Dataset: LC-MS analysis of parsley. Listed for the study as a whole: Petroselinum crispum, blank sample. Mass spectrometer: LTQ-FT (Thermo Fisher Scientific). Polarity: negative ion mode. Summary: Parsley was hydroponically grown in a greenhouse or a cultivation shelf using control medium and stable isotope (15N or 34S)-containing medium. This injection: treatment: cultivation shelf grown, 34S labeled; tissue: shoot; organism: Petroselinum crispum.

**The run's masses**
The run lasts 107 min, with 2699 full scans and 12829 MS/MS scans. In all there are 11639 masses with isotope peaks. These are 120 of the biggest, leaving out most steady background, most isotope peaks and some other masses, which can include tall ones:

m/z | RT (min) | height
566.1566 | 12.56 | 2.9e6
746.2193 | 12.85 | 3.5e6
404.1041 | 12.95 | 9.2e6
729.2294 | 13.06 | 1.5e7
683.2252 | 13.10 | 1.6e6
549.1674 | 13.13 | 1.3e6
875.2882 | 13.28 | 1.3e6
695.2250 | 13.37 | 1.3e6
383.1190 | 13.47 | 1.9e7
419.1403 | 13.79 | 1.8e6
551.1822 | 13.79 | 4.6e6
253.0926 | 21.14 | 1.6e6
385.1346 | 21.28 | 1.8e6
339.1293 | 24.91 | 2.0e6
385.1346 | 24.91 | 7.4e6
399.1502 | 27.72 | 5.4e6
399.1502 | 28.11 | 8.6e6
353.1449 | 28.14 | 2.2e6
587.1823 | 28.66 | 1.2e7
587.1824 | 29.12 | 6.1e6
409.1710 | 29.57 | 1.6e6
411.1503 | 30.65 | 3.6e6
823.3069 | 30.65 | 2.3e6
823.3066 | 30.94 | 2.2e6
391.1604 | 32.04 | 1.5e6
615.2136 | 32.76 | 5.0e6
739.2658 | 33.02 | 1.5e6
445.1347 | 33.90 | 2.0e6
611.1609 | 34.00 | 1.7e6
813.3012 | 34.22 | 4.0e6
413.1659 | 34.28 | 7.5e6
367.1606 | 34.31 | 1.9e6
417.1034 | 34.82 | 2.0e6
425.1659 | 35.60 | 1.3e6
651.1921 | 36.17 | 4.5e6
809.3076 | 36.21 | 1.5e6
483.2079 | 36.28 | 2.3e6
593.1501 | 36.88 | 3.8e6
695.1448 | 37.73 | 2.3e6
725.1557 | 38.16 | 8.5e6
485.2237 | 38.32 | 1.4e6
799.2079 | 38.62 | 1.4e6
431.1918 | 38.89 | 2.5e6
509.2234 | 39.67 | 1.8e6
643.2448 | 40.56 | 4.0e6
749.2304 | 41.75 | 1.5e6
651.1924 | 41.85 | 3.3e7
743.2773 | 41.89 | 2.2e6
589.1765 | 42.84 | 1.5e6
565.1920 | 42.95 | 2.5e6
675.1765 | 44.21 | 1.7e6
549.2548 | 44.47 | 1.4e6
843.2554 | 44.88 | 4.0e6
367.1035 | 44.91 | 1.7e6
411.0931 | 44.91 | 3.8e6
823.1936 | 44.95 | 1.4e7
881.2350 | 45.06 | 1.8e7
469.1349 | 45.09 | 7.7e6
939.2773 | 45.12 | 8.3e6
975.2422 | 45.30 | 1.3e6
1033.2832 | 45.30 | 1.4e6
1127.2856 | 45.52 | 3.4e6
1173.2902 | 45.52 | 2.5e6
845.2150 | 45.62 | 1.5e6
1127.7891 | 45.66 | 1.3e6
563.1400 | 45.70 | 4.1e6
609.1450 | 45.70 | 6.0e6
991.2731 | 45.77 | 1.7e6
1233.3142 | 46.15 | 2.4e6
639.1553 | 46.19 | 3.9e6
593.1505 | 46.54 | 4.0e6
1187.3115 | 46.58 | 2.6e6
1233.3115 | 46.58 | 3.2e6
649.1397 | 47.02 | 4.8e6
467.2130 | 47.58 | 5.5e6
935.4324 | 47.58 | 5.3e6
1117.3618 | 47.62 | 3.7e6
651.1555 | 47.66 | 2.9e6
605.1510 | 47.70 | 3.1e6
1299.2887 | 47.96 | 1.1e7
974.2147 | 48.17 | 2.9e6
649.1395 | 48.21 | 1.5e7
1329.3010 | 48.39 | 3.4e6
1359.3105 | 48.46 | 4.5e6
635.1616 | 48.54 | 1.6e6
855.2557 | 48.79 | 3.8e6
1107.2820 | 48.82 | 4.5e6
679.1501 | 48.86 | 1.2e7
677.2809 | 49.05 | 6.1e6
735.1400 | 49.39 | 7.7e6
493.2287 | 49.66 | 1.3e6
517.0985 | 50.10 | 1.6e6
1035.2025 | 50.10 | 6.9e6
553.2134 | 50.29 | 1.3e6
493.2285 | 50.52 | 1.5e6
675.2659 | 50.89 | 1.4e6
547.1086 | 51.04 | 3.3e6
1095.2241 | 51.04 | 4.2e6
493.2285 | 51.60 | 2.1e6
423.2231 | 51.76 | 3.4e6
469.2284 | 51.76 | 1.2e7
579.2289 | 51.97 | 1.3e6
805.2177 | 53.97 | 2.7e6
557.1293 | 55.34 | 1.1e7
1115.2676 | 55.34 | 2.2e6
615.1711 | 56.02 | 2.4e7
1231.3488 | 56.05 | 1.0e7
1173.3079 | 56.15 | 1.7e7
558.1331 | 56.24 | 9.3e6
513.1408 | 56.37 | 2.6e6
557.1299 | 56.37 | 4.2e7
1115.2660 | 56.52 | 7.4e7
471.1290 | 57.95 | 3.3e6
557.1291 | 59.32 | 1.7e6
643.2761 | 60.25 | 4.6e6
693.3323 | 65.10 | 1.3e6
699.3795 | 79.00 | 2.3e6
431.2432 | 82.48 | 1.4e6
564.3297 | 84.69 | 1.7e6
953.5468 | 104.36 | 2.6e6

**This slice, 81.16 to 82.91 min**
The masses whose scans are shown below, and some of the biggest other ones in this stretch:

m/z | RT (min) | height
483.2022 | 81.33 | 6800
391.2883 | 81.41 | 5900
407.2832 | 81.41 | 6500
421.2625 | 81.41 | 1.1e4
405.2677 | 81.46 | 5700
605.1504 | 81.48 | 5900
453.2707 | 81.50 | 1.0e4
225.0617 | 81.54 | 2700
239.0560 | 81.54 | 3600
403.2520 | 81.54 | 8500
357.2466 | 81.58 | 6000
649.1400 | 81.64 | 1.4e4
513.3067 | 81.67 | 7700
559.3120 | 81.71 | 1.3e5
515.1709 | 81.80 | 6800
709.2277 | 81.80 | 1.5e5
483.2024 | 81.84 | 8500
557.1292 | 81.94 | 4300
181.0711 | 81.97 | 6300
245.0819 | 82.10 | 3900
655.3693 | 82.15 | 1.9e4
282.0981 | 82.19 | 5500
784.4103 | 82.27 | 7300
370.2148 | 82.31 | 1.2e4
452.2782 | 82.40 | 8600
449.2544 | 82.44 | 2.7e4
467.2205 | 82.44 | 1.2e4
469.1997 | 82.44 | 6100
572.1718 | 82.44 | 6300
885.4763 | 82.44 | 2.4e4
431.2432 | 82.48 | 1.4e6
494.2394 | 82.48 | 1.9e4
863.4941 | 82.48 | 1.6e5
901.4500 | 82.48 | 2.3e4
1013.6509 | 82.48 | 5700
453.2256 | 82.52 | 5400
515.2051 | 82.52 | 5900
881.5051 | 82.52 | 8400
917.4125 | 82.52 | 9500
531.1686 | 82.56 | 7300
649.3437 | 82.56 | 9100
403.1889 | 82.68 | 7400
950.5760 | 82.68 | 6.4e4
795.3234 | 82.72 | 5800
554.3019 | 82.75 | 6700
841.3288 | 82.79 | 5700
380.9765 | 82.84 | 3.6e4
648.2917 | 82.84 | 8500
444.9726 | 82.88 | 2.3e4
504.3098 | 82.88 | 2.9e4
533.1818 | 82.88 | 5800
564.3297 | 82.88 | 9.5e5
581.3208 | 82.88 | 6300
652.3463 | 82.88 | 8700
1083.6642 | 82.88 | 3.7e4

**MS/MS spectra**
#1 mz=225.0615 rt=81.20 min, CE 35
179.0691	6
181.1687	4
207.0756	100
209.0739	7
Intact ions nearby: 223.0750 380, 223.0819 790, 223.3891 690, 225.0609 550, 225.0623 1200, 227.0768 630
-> Best ion formula, uncertain: C7H13O8-. This scan alone may not settle the call. Much of the strong signal is not assigned to this ion.

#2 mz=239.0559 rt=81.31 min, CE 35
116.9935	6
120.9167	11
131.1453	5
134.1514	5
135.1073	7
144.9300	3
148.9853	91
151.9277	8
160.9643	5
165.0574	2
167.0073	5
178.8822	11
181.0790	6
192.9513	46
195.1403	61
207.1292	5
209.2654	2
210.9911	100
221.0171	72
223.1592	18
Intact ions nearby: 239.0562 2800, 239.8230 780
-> Best ion formula, uncertain: C11H11O6-. Much of the strong signal is not assigned to this ion.

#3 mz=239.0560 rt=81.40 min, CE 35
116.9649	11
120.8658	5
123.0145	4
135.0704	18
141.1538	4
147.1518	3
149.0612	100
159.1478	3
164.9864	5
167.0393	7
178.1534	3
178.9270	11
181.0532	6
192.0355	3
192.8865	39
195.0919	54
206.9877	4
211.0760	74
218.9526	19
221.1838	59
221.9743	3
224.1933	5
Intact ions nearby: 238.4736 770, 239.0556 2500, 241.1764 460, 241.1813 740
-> Best ion formula, uncertain: C11H11O6-. Much of the strong signal is not assigned to this ion.

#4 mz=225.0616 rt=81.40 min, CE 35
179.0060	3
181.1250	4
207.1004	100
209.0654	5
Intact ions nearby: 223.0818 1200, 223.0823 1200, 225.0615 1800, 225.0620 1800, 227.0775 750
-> Best ion formula, uncertain: C7H13O8-. This ion alone may not settle the call. Much of the strong signal is not assigned to this ion.

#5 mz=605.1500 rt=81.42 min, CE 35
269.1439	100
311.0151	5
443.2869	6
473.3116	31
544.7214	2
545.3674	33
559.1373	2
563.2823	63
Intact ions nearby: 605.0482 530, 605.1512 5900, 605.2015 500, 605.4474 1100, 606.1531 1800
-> The ion is C28H29O15-. This scan alone may not settle the call. Much of the strong signal is not assigned to this ion.

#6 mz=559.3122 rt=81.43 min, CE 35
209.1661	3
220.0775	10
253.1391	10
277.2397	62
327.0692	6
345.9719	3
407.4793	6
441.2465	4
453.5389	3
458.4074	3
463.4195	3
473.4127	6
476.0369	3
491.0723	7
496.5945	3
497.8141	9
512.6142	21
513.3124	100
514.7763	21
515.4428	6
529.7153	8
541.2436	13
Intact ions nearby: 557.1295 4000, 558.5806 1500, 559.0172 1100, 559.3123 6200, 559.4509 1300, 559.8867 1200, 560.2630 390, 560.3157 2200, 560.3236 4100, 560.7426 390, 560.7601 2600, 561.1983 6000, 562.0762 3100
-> Best ion formula, uncertain: C28H47O11-.

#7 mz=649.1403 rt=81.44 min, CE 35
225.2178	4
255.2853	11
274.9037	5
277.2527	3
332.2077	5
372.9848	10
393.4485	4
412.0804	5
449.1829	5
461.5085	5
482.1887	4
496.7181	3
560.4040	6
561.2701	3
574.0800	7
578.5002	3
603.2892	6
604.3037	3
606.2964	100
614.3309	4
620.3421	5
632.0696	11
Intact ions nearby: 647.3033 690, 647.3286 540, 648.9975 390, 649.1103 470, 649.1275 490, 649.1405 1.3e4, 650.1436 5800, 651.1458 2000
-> Best ion formula, uncertain: C29H29O17-. Much of the strong signal is not assigned to this ion.

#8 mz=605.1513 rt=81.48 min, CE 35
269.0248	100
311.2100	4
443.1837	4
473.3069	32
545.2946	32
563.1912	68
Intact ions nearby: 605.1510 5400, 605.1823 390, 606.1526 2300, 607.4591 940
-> The ion is C28H29O15-. This scan alone may not settle the call. Much of the strong signal is not assigned to this ion.

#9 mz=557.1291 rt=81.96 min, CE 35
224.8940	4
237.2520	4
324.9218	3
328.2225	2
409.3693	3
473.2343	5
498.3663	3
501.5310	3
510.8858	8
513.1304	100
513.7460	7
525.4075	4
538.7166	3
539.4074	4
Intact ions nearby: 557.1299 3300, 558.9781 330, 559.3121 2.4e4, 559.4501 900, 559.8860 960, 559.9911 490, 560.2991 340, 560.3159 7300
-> Ranked ion formulas (unconfirmed): C28H21N4O9- 0.18. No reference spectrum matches.

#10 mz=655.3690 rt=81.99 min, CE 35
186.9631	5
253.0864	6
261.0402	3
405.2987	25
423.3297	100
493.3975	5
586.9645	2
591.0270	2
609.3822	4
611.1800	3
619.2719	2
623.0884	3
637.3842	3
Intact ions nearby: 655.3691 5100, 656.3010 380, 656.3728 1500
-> Ranked ion formulas (unconfirmed): C28H56N4O11P- 0.19. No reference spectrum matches.

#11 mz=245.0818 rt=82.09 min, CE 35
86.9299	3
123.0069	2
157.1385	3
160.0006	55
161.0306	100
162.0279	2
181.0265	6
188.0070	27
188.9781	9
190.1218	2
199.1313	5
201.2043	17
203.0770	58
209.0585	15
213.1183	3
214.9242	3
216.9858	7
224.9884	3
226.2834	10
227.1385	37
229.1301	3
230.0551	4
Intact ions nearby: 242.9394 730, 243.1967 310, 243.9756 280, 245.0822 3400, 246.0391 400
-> Best ion formula, uncertain: C14H13O4-. Much of the strong signal is not assigned to this ion.

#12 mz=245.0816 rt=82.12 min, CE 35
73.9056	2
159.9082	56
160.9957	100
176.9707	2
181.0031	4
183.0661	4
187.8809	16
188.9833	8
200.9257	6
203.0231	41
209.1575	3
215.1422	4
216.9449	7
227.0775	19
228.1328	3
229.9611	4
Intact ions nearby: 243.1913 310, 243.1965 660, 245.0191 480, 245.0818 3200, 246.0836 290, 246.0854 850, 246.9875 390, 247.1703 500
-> Best ion formula, uncertain: C14H13O4-. This scan alone may not settle the call. Much of the strong signal is not assigned to this ion.

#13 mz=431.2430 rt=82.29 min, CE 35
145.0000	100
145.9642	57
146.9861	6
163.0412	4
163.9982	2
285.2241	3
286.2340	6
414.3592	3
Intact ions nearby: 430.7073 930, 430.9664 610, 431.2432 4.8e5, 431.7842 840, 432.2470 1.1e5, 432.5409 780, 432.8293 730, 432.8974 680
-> Ranked ion formulas (unconfirmed): C19H36N4O5P- 0.25. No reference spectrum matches.

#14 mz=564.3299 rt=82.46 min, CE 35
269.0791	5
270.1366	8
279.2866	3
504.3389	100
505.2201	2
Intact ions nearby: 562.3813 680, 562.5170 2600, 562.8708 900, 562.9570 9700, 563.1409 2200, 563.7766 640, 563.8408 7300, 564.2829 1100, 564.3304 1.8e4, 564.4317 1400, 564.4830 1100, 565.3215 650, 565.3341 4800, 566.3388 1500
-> Best ion formula, uncertain: C27H51NO9P-. This ion alone may not settle the call. Much of the strong signal is not assigned to this ion.

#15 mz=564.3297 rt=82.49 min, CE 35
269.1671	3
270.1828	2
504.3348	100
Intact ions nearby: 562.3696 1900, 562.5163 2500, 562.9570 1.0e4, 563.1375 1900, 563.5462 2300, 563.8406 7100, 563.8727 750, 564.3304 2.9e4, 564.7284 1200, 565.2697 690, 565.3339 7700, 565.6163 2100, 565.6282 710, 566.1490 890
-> Best ion formula, uncertain: C27H51NO9P-. This ion alone may not settle the call.

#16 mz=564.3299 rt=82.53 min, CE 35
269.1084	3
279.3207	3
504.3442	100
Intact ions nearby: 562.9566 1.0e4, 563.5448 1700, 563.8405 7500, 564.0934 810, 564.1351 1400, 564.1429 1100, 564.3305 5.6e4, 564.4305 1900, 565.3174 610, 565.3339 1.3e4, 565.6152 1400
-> Best ion formula, uncertain: C27H51NO9P-. This ion alone may not settle the call. (p = 0.56)

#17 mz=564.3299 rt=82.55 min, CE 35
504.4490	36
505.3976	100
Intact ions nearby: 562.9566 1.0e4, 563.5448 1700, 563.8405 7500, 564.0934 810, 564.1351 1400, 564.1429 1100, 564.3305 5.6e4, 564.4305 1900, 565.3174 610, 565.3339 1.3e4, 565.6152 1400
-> Best ion formula, uncertain: C27H51NO9P-. This ion alone may not settle the call. Much of the strong signal is not assigned to this ion.

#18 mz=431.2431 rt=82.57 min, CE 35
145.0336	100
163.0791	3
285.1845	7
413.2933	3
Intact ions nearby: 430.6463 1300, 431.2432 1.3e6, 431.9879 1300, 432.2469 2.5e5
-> Best ion formula, uncertain: C25H35O6-. This scan alone may not settle the call. Much of the strong signal is not assigned to this ion.

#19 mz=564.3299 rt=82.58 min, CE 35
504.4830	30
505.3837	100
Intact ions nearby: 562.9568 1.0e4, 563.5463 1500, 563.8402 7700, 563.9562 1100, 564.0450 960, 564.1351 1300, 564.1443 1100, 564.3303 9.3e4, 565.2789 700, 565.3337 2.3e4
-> Best ion formula, uncertain: C27H51NO9P-. This ion alone may not settle the call. Much of the strong signal is not assigned to this ion.

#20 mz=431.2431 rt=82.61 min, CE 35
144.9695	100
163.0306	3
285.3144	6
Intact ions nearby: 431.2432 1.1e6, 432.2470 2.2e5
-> Best ion formula, uncertain: C25H35O6-. This scan alone may not settle the call. Much of the strong signal is not assigned to this ion.

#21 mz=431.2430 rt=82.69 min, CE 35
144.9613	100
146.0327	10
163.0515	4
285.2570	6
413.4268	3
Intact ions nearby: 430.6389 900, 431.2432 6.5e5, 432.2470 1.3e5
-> Best ion formula, uncertain: C25H35O6-. This scan alone may not settle the call. Much of the strong signal is not assigned to this ion.

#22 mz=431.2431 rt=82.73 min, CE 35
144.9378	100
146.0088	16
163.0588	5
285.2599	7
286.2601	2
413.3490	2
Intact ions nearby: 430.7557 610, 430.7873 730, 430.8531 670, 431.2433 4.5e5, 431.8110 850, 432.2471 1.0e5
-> Best ion formula, uncertain: C25H35O6-. This scan alone may not settle the call. Much of the strong signal is not assigned to this ion.

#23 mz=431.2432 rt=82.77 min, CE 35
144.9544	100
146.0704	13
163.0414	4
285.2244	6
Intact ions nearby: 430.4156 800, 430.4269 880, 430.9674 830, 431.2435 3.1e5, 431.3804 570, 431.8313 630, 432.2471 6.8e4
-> The ion is C25H35O6-. This scan alone may not settle the call. Much of the strong signal is not assigned to this ion.

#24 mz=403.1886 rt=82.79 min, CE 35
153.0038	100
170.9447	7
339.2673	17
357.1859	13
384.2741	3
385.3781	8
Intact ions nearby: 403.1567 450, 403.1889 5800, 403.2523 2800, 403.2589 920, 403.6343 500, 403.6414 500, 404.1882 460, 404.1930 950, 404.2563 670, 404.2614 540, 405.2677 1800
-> Ranked ion formulas (unconfirmed): C19H32O7P- 0.48. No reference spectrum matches.

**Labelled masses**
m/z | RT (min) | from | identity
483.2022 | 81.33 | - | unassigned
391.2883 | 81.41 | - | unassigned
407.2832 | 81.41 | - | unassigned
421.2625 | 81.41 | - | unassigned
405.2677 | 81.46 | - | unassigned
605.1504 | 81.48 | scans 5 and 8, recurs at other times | probably C28H29O15- (the spectrum may be mixed) (perhaps background, or a peak's tail)
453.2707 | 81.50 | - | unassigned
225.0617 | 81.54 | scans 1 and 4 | tentatively C7H13O8- (the spectrum may be mixed)
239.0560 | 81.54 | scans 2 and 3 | tentatively C11H11O6- (the spectrum may be mixed)
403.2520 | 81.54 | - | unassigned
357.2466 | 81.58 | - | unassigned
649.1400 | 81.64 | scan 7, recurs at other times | tentatively C29H29O17- (the spectrum may be mixed) (perhaps background, or a peak's tail)
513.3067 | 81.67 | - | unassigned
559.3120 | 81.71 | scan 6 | tentatively C28H47O11-
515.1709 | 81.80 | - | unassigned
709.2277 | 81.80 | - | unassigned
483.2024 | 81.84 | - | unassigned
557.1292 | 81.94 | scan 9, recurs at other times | unassigned (perhaps background, or a peak's tail)
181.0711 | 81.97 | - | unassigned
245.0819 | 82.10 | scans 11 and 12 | tentatively C14H13O4- (the spectrum may be mixed)
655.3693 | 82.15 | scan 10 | unassigned
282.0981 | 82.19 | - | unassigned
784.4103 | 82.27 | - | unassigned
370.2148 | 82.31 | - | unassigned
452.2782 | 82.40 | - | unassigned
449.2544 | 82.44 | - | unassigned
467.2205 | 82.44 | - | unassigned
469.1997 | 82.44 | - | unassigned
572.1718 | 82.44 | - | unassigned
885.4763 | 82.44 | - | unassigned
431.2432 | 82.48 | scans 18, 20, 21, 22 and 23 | tentatively C25H35O6- (the spectrum may be mixed)
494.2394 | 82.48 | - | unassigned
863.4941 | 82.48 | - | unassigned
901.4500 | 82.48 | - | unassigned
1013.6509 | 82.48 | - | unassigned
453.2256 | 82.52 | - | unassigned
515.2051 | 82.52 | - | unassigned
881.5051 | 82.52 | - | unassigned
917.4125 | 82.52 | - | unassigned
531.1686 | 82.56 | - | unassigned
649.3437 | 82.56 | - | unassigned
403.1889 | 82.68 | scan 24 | unassigned
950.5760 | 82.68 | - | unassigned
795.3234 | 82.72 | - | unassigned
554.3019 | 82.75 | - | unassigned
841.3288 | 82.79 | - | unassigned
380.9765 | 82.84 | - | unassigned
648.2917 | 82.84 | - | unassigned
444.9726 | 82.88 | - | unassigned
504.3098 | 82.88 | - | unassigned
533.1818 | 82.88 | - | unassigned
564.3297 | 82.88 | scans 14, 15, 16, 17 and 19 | tentatively C27H51NO9P- (the spectrum may be mixed)
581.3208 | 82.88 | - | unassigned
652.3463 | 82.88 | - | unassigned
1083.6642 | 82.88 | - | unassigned